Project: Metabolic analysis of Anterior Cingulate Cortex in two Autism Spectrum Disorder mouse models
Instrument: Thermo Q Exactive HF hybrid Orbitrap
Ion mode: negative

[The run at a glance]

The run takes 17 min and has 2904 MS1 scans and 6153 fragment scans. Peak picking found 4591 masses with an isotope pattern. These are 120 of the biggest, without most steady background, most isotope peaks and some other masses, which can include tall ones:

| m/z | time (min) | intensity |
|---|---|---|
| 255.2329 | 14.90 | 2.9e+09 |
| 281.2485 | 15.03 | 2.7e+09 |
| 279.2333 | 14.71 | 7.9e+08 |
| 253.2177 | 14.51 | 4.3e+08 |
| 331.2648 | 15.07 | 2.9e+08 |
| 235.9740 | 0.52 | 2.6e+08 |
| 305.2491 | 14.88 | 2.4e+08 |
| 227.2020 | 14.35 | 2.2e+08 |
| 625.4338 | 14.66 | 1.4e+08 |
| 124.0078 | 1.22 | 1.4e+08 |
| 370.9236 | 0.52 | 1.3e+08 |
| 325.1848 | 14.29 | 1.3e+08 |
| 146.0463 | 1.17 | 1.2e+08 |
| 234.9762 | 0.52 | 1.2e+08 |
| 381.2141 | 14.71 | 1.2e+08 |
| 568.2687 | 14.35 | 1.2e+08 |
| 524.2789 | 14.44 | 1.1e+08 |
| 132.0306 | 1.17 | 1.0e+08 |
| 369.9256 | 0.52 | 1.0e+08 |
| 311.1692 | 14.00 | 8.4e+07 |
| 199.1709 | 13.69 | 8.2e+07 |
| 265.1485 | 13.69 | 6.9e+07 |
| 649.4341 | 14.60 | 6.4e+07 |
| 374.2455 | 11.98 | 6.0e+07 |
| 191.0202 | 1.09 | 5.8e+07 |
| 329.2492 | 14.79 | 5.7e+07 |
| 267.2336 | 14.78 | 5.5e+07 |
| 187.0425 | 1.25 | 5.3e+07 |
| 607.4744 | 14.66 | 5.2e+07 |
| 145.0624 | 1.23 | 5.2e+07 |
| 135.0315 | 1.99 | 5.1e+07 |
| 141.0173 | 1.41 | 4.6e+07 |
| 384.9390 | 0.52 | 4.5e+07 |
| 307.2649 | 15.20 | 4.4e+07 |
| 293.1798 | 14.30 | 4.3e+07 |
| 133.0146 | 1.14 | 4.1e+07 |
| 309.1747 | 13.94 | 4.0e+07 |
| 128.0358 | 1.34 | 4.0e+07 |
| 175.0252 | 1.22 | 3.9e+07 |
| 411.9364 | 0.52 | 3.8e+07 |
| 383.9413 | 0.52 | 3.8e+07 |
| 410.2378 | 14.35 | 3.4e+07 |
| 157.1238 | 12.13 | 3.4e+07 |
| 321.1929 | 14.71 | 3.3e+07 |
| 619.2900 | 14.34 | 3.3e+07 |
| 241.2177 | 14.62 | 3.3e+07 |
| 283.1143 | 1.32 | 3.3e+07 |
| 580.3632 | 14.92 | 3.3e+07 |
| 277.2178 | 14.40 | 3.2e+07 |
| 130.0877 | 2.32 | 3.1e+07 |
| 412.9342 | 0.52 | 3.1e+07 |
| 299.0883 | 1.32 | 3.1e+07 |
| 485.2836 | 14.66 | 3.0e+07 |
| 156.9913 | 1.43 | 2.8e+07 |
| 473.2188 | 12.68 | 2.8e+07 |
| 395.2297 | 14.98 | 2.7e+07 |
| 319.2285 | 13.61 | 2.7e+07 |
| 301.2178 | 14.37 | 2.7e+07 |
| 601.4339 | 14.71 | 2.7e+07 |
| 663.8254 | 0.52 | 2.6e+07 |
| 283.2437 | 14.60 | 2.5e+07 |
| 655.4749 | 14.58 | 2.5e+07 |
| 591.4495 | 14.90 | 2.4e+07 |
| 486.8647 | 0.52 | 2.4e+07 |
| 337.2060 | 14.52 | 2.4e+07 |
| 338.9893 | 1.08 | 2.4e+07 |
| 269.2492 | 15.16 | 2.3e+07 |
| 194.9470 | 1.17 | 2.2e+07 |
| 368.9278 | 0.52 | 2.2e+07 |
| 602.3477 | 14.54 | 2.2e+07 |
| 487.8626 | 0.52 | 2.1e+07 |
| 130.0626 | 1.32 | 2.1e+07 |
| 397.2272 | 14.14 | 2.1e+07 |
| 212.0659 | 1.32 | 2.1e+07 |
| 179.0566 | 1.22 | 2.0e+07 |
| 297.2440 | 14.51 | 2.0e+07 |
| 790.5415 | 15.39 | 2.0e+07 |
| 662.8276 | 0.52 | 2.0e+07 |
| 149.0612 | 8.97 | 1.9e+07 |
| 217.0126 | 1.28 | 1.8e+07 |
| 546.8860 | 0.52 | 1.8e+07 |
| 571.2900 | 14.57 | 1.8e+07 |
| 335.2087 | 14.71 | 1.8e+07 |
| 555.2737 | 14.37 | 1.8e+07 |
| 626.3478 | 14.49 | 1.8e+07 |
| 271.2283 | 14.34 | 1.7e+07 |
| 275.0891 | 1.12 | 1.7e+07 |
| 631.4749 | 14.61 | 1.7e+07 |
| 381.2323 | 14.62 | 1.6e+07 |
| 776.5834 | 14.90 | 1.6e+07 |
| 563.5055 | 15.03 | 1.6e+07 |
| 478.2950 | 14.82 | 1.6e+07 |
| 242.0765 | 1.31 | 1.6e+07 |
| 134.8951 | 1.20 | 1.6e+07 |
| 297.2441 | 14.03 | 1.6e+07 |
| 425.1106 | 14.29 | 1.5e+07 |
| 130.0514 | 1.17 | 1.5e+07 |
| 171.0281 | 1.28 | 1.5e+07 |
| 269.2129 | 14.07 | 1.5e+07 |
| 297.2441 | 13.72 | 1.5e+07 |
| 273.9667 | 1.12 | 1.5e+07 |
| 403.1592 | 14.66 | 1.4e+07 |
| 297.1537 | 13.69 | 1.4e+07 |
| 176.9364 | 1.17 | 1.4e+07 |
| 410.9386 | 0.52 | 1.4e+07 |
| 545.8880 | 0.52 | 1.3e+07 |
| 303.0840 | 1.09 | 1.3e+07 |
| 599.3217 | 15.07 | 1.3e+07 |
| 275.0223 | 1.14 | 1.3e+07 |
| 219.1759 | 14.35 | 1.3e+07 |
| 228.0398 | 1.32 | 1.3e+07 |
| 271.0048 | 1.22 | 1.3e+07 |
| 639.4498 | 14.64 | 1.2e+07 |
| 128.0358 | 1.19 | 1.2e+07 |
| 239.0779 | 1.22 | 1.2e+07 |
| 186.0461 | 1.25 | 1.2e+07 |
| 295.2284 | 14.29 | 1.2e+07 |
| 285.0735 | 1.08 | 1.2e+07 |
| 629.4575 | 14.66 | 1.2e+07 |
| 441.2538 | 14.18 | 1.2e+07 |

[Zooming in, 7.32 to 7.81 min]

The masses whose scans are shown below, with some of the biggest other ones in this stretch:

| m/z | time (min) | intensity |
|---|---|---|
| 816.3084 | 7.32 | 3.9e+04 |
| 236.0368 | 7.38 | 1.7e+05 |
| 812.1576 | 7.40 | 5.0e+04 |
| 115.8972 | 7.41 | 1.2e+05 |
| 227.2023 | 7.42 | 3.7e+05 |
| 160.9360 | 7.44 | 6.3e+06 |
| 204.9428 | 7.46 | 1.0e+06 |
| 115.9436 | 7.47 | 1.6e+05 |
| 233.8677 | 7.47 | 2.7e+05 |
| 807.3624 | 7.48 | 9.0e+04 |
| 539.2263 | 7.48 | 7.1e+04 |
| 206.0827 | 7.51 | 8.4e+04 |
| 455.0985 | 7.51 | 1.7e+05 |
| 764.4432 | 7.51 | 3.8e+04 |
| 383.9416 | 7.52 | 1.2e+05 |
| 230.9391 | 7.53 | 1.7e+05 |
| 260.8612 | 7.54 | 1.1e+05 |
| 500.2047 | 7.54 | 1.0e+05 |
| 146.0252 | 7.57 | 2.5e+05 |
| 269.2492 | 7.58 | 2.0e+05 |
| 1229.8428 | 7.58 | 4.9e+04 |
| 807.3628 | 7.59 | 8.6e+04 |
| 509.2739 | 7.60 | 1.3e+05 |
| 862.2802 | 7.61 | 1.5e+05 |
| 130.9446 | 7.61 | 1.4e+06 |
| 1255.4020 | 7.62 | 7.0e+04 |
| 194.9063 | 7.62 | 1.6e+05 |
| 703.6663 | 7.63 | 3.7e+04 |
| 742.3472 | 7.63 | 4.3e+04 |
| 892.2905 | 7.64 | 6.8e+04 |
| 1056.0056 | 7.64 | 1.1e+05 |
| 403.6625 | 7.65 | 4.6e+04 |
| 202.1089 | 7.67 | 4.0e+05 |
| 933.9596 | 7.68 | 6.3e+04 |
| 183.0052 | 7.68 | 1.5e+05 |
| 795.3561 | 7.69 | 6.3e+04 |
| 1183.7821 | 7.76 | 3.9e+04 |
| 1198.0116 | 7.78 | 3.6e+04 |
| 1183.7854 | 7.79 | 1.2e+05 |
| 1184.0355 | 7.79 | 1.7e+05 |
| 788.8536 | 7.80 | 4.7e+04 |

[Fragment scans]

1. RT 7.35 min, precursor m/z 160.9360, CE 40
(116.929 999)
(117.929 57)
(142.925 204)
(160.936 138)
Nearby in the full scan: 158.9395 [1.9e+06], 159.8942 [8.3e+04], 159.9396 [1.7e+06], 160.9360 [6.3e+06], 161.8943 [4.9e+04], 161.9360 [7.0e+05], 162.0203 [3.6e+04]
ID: Reads as inorganic or metal-containing ion. Estimated probability 0.80.

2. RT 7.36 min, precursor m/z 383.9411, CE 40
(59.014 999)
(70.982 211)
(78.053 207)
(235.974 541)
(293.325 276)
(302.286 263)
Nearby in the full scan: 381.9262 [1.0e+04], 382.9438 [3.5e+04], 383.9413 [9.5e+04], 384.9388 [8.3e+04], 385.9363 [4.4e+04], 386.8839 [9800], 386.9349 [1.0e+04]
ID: Reads as inorganic or metal-containing ion. This scan alone may not settle the call. Estimated probability 0.78.

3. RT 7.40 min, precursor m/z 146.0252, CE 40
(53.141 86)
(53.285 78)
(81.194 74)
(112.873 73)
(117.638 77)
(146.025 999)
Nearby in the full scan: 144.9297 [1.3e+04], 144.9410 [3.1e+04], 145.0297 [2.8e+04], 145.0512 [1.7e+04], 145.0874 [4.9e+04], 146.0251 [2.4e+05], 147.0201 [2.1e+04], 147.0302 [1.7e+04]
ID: Ion formula probably C8H4NO2-. This scan alone may not settle the call.

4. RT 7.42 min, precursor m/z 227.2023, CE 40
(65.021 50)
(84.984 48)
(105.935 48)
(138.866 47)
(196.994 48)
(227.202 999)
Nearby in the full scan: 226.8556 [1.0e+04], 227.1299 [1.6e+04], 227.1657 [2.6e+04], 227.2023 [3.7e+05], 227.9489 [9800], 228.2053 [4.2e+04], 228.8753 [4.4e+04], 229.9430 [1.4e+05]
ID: The ion is C14H27O2-.

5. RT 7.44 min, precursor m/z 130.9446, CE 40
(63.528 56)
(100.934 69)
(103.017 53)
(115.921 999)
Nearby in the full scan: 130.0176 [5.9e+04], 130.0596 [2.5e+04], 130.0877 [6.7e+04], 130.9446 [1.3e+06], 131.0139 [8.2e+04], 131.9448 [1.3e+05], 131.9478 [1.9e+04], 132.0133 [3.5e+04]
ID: Reads as inorganic or metal-containing ion. This scan alone may not settle the call. Estimated probability 0.78.

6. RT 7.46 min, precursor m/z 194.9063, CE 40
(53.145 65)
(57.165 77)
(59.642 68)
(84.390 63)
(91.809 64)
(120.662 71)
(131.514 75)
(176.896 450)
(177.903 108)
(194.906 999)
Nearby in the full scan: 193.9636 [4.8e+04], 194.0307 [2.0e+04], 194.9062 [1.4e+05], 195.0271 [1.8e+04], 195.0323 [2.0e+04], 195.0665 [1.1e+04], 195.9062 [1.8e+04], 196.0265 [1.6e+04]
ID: Reads as inorganic or metal-containing ion. Estimated probability 0.80.

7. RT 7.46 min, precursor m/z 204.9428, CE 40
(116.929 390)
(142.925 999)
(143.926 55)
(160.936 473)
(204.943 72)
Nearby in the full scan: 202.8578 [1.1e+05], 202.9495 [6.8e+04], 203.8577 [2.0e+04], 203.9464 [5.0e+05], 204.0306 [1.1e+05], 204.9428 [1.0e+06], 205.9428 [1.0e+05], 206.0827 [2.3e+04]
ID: Reads as inorganic or metal-containing ion. Estimated probability 0.80.

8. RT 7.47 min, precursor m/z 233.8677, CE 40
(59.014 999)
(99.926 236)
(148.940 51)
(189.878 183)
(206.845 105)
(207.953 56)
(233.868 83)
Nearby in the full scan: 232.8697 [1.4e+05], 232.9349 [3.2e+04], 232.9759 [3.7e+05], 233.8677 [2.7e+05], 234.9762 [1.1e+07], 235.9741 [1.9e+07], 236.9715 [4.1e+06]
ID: Reads as inorganic or metal-containing ion. Estimated probability 0.80.

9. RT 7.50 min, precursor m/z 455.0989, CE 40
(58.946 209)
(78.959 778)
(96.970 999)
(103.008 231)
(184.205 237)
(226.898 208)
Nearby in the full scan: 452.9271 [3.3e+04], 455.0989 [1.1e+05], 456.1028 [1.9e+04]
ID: Tentatively flavin mononucleotide, Cc1cc2nc3c(O)nc(=O)nc-3n(CC(O)C(O)C(O)COP(=O)(O)O)c2cc1C (C17H21N4O9P, [M-H]-). Estimated probability 0.64. Class: Pteridines and derivatives.
Annotated peaks:
- m/z 96.970 H2O4P-
- m/z 78.959 O3P-
Possible structures for C17H21N4O9P [M-H]- (probability):
- flavin mononucleotide, Cc1cc2nc3c(O)nc(=O)nc-3n(CC(O)C(O)C(O)COP(=O)(O)O)c2cc1C (0.64)
- Cc1ccc2c(nc3c(=O)[nH]c(=O)nc-3n2CC(O)C(O)C(O)COP(=O)(O)O)c1C (0.04)
- Cc1cc2nc3c(=O)[nH]c(=O)nc-3n(CC(O)C(OP(=O)(O)O)C(O)CO)c2cc1C (0.03)
- not listed (0.29)

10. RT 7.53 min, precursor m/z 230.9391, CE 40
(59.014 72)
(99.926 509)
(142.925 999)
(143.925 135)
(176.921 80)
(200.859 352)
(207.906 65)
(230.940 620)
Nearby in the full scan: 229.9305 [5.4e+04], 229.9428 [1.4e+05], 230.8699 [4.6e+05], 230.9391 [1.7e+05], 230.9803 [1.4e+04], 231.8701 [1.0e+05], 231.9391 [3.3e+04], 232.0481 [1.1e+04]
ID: Reads as inorganic or metal-containing ion. Estimated probability 0.80. The spectrum may be mixed.

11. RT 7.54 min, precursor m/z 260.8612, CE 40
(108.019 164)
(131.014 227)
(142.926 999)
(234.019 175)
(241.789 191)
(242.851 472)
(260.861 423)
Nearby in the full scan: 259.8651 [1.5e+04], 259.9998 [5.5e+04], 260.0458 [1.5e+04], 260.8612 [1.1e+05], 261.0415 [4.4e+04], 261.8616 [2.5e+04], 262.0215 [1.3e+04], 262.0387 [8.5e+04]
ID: Reads as inorganic or metal-containing ion. Estimated probability 0.65.

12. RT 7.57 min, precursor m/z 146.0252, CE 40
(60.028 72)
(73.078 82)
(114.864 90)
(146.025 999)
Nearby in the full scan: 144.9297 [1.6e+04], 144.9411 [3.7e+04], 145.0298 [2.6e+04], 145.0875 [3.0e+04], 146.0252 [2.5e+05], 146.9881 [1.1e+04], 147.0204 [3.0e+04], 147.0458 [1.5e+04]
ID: Likely formula C8H5NO2 ([M-H]-, ion C8H4NO2-).

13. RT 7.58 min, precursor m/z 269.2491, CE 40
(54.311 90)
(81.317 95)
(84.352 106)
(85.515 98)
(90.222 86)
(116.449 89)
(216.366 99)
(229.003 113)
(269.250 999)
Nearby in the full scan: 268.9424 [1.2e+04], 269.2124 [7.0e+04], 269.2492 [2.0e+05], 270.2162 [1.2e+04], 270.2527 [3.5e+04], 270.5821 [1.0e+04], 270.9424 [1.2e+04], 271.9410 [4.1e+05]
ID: Ion formula probably C17H33O2-. This scan alone may not settle the call.

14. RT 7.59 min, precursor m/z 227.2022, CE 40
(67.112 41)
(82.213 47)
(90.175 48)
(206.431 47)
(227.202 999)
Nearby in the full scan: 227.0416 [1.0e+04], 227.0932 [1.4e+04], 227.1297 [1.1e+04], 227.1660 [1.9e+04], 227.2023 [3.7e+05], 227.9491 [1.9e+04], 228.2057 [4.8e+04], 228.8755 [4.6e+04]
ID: Ion formula probably C14H27O2-. This scan alone may not settle the call.

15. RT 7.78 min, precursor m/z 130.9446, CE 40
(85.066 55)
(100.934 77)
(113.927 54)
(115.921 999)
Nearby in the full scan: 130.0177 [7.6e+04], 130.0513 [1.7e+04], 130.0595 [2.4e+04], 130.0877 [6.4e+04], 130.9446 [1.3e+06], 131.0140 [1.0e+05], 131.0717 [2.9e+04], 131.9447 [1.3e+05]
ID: Reads as inorganic or metal-containing ion. Estimated probability 0.80.

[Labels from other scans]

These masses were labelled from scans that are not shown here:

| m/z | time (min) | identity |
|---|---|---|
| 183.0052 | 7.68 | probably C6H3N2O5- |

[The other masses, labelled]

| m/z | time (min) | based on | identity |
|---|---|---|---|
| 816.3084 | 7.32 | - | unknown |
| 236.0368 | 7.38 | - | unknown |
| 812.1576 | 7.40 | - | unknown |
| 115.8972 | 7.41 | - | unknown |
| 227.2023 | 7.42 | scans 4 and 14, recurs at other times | probably C14H27O2- (perhaps background, or a peak's tail) |
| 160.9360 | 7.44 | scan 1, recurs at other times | probably an inorganic or metal-containing ion (perhaps background, or a peak's tail) |
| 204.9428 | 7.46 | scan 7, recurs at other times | probably an inorganic or metal-containing ion (perhaps background, or a peak's tail) |
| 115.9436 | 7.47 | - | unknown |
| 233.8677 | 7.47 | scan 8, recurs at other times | probably an inorganic or metal-containing ion (perhaps background, or a peak's tail) |
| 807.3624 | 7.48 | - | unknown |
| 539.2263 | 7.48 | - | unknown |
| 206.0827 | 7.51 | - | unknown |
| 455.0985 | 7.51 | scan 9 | tentatively flavin mononucleotide, C17H21N4O9P [M-H]- |
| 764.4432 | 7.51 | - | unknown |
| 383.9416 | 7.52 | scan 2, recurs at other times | probably an inorganic or metal-containing ion (perhaps background, or a peak's tail) |
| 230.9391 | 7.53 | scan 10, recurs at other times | probably an inorganic or metal-containing ion (perhaps background, or a peak's tail) |
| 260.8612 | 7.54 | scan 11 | probably an inorganic or metal-containing ion |
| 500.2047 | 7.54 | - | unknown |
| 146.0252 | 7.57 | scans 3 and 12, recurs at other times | probably C8H5NO2 [M-H]- (perhaps background, or a peak's tail) |
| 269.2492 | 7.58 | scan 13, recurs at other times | tentatively C17H33O2- (perhaps background, or a peak's tail) |
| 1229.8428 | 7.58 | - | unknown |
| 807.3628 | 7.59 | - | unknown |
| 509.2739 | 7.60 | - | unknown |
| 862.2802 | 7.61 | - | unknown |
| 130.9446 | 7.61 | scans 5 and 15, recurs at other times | probably an inorganic or metal-containing ion (perhaps background, or a peak's tail) |
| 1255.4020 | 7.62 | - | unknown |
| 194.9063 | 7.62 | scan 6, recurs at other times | probably an inorganic or metal-containing ion (perhaps background, or a peak's tail) |
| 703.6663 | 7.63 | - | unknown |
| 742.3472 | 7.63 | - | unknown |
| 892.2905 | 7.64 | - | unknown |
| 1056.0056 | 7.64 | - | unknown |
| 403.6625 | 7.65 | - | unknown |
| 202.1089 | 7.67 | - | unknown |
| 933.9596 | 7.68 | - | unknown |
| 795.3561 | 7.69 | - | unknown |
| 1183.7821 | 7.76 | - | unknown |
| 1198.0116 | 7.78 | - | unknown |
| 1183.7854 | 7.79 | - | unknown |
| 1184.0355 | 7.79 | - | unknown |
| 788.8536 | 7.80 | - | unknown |